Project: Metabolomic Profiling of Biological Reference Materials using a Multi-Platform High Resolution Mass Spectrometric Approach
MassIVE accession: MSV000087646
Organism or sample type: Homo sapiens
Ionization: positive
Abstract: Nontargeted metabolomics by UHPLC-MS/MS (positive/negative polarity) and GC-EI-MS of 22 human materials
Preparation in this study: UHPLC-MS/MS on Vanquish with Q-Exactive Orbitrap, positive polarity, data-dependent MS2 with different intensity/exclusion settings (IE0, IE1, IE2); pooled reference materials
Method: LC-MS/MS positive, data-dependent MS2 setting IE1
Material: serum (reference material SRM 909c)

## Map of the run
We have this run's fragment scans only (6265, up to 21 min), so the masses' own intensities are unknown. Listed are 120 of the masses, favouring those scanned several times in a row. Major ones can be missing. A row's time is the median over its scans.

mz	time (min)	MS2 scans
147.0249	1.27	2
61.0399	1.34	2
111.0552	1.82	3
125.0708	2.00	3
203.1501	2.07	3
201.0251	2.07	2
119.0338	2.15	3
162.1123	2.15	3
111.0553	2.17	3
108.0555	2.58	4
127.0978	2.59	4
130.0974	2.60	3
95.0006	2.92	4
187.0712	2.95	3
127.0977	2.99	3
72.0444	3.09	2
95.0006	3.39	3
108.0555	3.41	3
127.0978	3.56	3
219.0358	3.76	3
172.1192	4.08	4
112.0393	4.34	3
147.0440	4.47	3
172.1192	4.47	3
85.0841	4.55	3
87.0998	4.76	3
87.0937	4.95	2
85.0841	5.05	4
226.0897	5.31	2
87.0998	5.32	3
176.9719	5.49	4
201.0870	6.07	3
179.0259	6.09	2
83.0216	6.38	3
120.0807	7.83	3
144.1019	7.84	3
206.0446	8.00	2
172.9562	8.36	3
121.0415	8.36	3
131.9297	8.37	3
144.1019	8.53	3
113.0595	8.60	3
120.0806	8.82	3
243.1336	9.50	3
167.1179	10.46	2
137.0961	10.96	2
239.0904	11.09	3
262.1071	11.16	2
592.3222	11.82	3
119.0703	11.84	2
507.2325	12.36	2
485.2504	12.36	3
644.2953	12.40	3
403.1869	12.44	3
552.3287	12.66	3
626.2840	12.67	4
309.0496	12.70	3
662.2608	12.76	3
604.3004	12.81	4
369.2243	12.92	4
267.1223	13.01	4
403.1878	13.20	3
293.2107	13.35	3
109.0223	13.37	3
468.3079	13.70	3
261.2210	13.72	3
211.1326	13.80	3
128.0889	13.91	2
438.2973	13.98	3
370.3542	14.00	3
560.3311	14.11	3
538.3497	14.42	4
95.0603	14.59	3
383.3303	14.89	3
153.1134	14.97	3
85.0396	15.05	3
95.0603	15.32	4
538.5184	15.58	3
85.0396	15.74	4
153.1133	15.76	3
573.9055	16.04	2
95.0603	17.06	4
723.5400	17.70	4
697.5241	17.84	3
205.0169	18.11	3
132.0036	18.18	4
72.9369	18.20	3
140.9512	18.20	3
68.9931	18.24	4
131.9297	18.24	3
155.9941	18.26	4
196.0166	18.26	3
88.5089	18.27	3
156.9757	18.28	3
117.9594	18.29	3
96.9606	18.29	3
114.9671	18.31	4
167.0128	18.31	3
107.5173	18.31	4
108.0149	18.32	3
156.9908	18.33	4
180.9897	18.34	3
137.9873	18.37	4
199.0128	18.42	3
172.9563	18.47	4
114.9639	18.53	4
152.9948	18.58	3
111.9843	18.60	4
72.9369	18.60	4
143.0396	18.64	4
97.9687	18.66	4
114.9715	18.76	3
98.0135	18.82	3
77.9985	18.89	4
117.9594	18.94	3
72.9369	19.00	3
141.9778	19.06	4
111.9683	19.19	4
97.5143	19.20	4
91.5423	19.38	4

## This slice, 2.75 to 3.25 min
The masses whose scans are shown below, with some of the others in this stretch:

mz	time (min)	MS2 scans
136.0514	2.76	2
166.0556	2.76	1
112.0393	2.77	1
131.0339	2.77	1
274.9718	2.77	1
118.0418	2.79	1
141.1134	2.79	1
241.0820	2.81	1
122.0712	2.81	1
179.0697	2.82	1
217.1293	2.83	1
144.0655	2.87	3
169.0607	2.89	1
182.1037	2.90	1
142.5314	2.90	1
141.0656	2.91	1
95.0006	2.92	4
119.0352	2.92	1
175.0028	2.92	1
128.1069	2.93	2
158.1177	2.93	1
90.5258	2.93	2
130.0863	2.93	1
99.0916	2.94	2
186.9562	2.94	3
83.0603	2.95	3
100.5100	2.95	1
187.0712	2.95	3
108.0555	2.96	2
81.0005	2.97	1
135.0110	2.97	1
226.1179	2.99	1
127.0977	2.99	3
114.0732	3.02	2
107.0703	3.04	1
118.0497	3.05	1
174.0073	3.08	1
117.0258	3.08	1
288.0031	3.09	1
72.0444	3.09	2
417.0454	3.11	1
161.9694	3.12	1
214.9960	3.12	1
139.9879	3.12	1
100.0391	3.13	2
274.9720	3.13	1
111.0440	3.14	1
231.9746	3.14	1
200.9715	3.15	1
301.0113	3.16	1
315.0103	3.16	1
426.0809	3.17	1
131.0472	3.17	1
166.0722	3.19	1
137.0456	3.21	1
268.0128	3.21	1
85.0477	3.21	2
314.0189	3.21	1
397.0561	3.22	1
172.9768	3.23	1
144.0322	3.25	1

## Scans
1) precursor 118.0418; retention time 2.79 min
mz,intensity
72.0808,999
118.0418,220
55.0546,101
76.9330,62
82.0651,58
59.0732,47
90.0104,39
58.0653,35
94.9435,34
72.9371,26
Fragments with one fitting formula: 82.0651 C5H8N+, 55.0546 C4H7+.

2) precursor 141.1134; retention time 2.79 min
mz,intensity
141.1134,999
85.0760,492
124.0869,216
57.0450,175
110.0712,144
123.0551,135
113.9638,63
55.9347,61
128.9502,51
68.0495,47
Ion C6H13N4+, likely [M+H]+ of C6H12N4; structure open. Confidence 0.89.
Annotated peaks:
57.0450 = C2H5N2+ (C4H8N2 lost)
68.0495 = C4H6N+ (C2H7N3 lost)
85.0760 = C4H9N2+ (C2H4N2 lost)
110.0712 = C5H8N3+ (CH5N lost)
124.0869 = C6H10N3+ (NH3 lost)
141.1134 = C6H13N4+ (precursor)

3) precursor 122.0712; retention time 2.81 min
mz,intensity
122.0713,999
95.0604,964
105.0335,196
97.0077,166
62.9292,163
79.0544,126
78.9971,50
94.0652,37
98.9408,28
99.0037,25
The ion is C6H8N3+. Confidence 1.00.
Annotated peaks:
95.0604 = C5H7N2+ (HCN lost)
122.0713 = C6H8N3+ (precursor)

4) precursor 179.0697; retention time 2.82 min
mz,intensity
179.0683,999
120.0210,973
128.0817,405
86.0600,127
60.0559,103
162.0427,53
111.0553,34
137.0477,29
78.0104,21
Appears at about the same time as scan 2, and together they fit one molecule, C6H12N4, as [M+H]+ there and [M+K]+ here. Going by this scan only: Best ion formula, uncertain: C5H12ClN4O+. Confidence 0.60.
Annotated peaks:
86.0600 = C4H8NO+ (CH4ClN3 lost)
120.0210 = C4H7ClNO+ (CH5N3 lost)
128.0817 = C5H10N3O+ (H2ClN lost)
162.0427 = C5H9ClN3O+ (NH3 lost)
179.0683 = C5H12ClN4O+ (precursor)

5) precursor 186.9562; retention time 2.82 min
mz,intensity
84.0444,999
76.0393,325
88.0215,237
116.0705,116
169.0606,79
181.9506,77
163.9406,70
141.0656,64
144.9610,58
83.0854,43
Likely inorganic or metal-containing ion. This scan alone may not settle the call. Confidence 0.78.

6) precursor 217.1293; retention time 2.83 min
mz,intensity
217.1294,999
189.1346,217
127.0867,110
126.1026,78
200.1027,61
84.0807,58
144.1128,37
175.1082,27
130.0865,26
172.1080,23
Ion C8H17N4O3+, likely [M+H]+ of C8H16N4O3; structure open. Confidence 0.98. Class: Carboxylic acids and derivatives.
Structure candidates for C8H16N4O3 [M+H]+, most likely first:
6-(diaminomethylideneamino)-2-formamidohexanoic acid, N=C(N)NCCCCC(NC=O)C(=O)O (in silico), p=0.21
none of these, p=0.79
Annotated peaks:
84.0807 = C5H10N+ (C3H7N3O3 lost)
126.1026 = C6H12N3+ (C2H5NO3 lost)
127.0867 = C6H11N2O+ (C2H6N2O2 lost)
130.0865 = C6H12NO2+ (C2H5N3O lost)
144.1128 = C6H14N3O+ (C2H3NO2 lost)
172.1080 = C7H14N3O2+ (CH3NO lost)
175.1082 = C7H15N2O3+ (CH2N2 lost)
189.1346 = C7H17N4O2+ (CO lost)
200.1027 = C8H14N3O3+ (NH3 lost)
217.1294 = C8H17N4O3+ (precursor)

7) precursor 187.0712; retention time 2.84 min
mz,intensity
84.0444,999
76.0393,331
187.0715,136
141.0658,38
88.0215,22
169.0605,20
The ion is C7H11N2O4+. Confidence 1.00.
Structure candidates, most likely first:
NC(CCC(=O)O)C(=O)NCC(=O)O as [M+H-H2O]+, p=0.28
Pyroglutamylglycine, O=C(O)CNC(=O)C1CCC(O)=N1 as [M+H]+, p=0.19
none of these, p=0.53
Annotated peaks:
76.0393 = C2H6NO2+ (C5H5NO2 lost)
84.0444 = C4H6NO+ (C3H5NO3 lost)
187.0715 = C7H11N2O4+ (precursor)

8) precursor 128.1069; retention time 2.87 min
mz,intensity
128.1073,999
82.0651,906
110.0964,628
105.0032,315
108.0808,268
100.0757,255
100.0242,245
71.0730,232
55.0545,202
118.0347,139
The ion is C7H14NO+. Confidence 0.99.
Structure candidates for C7H13NO [M+H]+, most likely first:
3-imino-5-methylhexan-2-one, CC(=O)C(=N)CC(C)C, p=0.11
1-(pyrrolidin-1-yl)propan-2-one, CC(=O)CN1CCCC1, p=0.03
none of these, p=0.86
Annotated peaks:
55.0545 = C4H7+ (C3H7NO lost)
82.0651 = C5H8N+ (C2H6O lost)
100.0757 = C5H10NO+ (C2H4 lost)
110.0964 = C7H12N+ (H2O lost)
128.1073 = C7H14NO+ (precursor)

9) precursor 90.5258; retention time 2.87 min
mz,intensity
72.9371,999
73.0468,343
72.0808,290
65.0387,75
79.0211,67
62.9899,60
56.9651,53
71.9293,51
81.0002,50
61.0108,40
Not annotated.

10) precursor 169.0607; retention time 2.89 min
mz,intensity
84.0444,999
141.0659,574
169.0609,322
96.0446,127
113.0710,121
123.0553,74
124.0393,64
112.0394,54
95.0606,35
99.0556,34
Ion C7H9N2O3+, likely [M+H]+ of C7H8N2O3; structure open. Confidence 0.71.
Structure candidates for C7H8N2O3 [M+H]+, most likely first:
3,7,8,8a-tetrahydro-2H-pyrrolo[1,2-a]pyrazine-1,4,6-trione, O=C1NCC(=O)N2C(=O)CCC12, p=0.13
4,7,8,8a-tetrahydropyrrolo[1,2-a]pyrazine-1,3,6-trione, O=C1CN2C(=O)CCC2C(=O)N1, p=0.08
none of these, p=0.79
Annotated peaks:
84.0444 = C4H6NO+ (C3H3NO2 lost)
96.0446 = C5H6NO+ (C2H3NO2 lost)
112.0394 = C5H6NO2+ (C2H3NO lost)
113.0710 = C5H9N2O+ (C2O2 lost)
123.0553 = C6H7N2O+ (CH2O2 lost)
124.0393 = C6H6NO2+ (CH3NO lost)
141.0659 = C6H9N2O2+ (CO lost)
169.0609 = C7H9N2O3+ (precursor)

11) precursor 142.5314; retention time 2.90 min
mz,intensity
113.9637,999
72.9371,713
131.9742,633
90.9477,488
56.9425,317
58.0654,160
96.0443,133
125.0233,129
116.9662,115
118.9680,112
Likely inorganic or metal-containing ion. Confidence 0.80.

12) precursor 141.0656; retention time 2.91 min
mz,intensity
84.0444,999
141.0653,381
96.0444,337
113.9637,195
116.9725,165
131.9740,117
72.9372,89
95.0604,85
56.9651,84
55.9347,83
The ion is C6H9N2O2+. Confidence 0.99.
Annotated peaks:
84.0444 = C4H6NO+ (C2H3NO lost)
95.0604 = C5H7N2+ (CH2O2 lost)
96.0444 = C5H6NO+ (CH3NO lost)
141.0653 = C6H9N2O2+ (precursor)

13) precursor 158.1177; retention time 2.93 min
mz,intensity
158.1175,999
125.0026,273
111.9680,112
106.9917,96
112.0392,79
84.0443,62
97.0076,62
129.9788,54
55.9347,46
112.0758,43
Best ion formula, uncertain: C8H16NO2+. This scan alone may not settle the call.

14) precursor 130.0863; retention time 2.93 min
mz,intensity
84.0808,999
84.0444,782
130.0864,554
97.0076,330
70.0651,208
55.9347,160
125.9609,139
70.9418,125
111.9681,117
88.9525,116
The ion is C6H12NO2+. Confidence 1.00.
Annotated peaks:
70.0651 = C4H8N+ (C2H4O2 lost)
84.0444 = C4H6NO+ (C2H6O lost)
84.0808 = C5H10N+ (CH2O2 lost)
130.0864 = C6H12NO2+ (precursor)

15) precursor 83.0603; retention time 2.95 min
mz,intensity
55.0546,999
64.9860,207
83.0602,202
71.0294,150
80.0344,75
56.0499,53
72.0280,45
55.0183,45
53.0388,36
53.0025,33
The ion is C4H7N2+. This scan alone may not settle the call.

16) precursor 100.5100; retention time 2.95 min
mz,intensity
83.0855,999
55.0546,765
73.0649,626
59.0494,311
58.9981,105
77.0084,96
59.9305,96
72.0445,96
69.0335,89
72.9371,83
Unassigned.

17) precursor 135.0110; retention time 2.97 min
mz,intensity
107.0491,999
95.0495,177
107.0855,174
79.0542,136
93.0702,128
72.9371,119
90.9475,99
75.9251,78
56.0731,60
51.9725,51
Not annotated.

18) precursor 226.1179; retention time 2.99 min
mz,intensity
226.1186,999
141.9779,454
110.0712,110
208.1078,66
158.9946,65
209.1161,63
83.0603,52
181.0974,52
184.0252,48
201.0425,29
Best ion formula, uncertain: C10H16N3O3+. This scan alone may not settle the call.

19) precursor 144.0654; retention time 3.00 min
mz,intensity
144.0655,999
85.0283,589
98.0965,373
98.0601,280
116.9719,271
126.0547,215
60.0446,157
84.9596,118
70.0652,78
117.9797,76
The ion is C6H10NO3+. Confidence 0.98.
Annotated peaks:
60.0446 = C2H6NO+ (C4H4O2 lost)
70.0652 = C4H8N+ (C2H2O3 lost)
85.0283 = C4H5O2+ (C2H5NO lost)
98.0601 = C5H8NO+ (CH2O2 lost)
126.0547 = C6H8NO2+ (H2O lost)
144.0655 = C6H10NO3+ (precursor)

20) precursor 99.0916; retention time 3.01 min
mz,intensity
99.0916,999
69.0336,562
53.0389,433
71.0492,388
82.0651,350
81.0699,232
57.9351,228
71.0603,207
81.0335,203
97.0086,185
Ion C5H11N2+, likely [M+H]+ of C5H10N2; structure open.

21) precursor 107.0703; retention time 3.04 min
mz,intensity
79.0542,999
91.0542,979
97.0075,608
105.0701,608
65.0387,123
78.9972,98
Ion C4H11O3+, likely [M+H]+ of C4H10O3; structure open. Some main peaks are unassigned, so the spectrum may be mixed.

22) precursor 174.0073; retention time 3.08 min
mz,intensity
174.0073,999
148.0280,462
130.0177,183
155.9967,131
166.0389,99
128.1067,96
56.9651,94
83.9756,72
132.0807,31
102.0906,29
Probably not a sample metabolite as such: calcium adduct ion, CaC4H8NO4+. Confidence 0.55.

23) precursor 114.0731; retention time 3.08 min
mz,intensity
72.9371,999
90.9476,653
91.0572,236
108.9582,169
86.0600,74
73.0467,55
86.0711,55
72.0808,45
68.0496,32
No confident match or formula.

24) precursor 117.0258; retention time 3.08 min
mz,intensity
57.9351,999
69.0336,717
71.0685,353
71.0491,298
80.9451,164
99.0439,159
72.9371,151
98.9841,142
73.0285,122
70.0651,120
Fragments with one fitting formula: 71.0491 C4H7O+, 69.0336 C4H5O+.

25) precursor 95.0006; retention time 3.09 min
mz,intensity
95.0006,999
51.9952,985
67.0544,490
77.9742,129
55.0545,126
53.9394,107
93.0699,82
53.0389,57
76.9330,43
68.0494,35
Tentatively chlorourea, NC(=O)NCl (CH3ClN2O, [M+H]+). Confidence 0.65.
Structure candidates for CH3ClN2O [M+H]+, most likely first:
chlorourea, NC(=O)NCl, p=0.65
none of these, p=0.35
Annotated peaks:
77.9742 = CHClNO+ (NH3 lost)
95.0006 = CH4ClN2O+ (precursor)

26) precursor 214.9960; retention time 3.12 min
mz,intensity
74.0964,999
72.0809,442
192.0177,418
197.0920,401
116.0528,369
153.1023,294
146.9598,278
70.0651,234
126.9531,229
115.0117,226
Unassigned.

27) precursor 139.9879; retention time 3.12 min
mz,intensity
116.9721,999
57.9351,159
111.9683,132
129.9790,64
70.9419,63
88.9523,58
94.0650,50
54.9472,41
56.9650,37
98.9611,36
Likely inorganic or metal-containing ion. Confidence 0.80.

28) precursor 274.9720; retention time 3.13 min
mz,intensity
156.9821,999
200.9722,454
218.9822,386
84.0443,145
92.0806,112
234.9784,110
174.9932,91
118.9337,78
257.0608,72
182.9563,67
Likely inorganic or metal-containing ion. Confidence 0.80.

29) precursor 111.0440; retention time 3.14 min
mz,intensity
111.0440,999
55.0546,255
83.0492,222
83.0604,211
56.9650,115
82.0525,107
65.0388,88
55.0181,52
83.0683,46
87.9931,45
The ion is C6H7O2+. This scan alone may not settle the call.

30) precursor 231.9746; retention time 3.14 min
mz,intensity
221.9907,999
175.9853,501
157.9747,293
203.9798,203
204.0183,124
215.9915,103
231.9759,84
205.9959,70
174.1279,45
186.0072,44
Precursor loses CO to 203.9798, C2H2O3 to 157.9747.

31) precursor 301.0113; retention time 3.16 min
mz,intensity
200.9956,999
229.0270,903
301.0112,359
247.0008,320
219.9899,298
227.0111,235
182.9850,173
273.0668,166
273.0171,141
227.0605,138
Precursor loses CO to 273.0171, C2H2O3 to 227.0111.

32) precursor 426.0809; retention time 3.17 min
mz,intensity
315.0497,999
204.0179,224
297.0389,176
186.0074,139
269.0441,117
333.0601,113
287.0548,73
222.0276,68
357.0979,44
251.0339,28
Likely metal adduct ion. Confidence 0.50.

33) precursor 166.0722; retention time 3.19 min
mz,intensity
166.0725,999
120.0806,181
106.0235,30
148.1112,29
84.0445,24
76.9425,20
Best ion formula, uncertain: C6H8N5O+.

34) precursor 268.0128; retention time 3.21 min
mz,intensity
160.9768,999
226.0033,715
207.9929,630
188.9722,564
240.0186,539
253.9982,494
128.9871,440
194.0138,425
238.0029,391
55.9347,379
Precursor loses CO to 240.0186, C2H2O to 226.0033, C2H4O2 to 207.9929, C2H2O3 to 194.0138. Formula candidates: C9H12Cl2NO4+, score 0.23.

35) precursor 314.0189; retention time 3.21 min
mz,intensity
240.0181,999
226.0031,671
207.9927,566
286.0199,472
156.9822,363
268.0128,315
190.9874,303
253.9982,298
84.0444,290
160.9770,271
Probably not a sample metabolite as such: iron adduct ion, FeC10H14N2O6+. Confidence 0.86.

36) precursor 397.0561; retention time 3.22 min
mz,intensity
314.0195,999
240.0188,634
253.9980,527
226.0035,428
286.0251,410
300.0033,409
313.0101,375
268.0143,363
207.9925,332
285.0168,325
Precursor loses C5H7NO3 to 268.0143.

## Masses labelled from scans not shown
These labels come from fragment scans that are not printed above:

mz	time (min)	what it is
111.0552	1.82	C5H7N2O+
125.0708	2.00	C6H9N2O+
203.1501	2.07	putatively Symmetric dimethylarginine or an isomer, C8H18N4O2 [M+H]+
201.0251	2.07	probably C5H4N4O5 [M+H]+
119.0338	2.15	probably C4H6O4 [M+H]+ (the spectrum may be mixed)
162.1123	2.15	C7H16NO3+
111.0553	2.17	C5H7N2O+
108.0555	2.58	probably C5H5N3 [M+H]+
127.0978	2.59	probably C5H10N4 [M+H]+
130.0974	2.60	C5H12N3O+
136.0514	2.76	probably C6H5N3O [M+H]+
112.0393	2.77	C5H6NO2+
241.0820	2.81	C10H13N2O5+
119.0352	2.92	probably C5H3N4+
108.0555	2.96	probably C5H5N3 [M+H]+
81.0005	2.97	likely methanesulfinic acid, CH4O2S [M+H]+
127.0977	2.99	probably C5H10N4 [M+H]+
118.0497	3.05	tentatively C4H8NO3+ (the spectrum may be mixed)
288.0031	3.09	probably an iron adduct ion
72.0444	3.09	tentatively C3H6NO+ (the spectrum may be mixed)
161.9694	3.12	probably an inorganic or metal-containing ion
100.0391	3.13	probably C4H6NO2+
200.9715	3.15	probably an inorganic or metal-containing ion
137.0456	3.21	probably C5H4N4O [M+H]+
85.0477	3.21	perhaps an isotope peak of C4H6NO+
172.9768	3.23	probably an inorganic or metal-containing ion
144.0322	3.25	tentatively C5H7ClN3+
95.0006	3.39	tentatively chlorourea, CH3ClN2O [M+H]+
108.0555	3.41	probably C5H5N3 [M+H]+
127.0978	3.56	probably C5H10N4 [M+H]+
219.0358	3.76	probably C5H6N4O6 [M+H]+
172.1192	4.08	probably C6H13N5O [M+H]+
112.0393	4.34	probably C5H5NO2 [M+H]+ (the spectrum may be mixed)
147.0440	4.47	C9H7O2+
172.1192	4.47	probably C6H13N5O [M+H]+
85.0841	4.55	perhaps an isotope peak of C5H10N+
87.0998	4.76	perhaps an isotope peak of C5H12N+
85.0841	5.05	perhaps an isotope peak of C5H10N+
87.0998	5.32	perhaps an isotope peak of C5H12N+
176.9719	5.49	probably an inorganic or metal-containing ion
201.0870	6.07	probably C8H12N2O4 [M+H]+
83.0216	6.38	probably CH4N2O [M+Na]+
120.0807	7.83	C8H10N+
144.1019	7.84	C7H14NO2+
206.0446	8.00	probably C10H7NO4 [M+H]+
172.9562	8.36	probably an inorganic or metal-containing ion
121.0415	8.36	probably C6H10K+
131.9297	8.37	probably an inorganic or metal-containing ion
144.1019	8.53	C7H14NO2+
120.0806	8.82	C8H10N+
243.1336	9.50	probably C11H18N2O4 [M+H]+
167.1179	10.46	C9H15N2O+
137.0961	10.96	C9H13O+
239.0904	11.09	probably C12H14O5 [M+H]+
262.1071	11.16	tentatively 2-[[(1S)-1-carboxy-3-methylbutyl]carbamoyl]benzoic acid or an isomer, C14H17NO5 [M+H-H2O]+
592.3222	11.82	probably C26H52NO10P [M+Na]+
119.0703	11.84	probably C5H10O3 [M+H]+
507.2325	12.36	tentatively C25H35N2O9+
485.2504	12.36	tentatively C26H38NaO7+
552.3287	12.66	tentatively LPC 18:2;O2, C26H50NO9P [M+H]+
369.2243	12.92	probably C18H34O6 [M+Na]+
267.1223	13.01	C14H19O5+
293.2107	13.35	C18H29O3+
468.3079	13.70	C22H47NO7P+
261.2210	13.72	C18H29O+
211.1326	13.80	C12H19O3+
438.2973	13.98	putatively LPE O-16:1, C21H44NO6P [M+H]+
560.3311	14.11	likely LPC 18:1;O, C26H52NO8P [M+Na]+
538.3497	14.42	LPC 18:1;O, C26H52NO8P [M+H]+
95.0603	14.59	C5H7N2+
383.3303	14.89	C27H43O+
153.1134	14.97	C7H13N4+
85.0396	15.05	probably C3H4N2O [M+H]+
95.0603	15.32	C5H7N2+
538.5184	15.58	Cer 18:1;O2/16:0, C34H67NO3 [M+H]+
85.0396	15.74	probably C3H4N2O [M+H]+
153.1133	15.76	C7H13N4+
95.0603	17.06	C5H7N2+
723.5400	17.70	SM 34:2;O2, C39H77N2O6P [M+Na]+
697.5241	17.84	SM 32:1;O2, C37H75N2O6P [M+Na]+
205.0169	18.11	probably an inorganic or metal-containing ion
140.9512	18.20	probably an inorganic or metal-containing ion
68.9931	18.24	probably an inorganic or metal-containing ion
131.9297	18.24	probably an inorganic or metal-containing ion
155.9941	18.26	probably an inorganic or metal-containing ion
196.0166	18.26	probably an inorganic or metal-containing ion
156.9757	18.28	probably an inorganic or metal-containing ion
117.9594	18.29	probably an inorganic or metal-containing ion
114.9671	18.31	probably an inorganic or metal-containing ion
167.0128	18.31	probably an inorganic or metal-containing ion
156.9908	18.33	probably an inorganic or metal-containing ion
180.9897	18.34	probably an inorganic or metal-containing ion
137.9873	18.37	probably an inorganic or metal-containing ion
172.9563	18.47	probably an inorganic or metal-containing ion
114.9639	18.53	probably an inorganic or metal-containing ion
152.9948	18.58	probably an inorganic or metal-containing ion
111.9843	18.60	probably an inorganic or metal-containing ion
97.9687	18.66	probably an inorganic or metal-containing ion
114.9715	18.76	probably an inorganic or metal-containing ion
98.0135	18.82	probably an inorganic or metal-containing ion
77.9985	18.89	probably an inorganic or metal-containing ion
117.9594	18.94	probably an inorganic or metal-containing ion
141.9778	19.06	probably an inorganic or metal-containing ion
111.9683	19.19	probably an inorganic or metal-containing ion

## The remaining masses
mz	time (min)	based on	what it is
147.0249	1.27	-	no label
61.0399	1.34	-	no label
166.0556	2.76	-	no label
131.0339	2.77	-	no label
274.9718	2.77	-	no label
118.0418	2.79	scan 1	no label
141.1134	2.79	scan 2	probably C6H12N4 [M+H]+
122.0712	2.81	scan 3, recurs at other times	C6H8N3+ (perhaps background, or a peak's tail)
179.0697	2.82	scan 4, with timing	tentatively C5H12ClN4O+, though it may just be [M+K]+ of the molecule that gives 141.1134 (C6H12N4)
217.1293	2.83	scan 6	probably C8H16N4O3 [M+H]+
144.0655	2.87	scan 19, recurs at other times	C6H10NO3+ (perhaps background, or a peak's tail)
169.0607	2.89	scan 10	probably C7H8N2O3 [M+H]+
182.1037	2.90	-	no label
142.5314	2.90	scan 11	probably an inorganic or metal-containing ion
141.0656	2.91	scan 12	C6H9N2O2+
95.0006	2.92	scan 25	tentatively chlorourea, CH3ClN2O [M+H]+
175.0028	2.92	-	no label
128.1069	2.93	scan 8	C7H14NO+
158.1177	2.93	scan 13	tentatively C8H16NO2+
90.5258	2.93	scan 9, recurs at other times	no label (perhaps background, or a peak's tail)
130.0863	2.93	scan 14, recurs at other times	C6H12NO2+ (perhaps background, or a peak's tail)
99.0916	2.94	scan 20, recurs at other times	probably C5H10N2 [M+H]+ (perhaps background, or a peak's tail)
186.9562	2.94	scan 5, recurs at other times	probably an inorganic or metal-containing ion (perhaps background, or a peak's tail)
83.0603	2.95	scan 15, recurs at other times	probably C4H7N2+ (perhaps background, or a peak's tail)
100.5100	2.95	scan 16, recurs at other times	no label (perhaps background, or a peak's tail)
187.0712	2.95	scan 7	C7H11N2O4+
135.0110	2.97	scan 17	no label
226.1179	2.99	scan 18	tentatively C10H16N3O3+
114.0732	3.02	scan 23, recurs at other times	no label (perhaps background, or a peak's tail)
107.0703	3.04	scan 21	probably C4H10O3 [M+H]+ (the spectrum may be mixed)
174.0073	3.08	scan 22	probably a calcium adduct ion
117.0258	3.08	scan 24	no label
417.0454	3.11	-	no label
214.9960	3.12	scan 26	no label
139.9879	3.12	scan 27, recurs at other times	probably an inorganic or metal-containing ion (perhaps background, or a peak's tail)
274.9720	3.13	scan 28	probably an inorganic or metal-containing ion
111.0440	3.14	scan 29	probably C6H7O2+
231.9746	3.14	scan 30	no label
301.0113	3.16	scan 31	no label
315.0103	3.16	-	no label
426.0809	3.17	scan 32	probably a metal adduct ion
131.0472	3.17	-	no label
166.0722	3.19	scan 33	tentatively C6H8N5O+
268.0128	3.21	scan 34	no label
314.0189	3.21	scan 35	probably an iron adduct ion
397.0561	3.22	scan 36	no label
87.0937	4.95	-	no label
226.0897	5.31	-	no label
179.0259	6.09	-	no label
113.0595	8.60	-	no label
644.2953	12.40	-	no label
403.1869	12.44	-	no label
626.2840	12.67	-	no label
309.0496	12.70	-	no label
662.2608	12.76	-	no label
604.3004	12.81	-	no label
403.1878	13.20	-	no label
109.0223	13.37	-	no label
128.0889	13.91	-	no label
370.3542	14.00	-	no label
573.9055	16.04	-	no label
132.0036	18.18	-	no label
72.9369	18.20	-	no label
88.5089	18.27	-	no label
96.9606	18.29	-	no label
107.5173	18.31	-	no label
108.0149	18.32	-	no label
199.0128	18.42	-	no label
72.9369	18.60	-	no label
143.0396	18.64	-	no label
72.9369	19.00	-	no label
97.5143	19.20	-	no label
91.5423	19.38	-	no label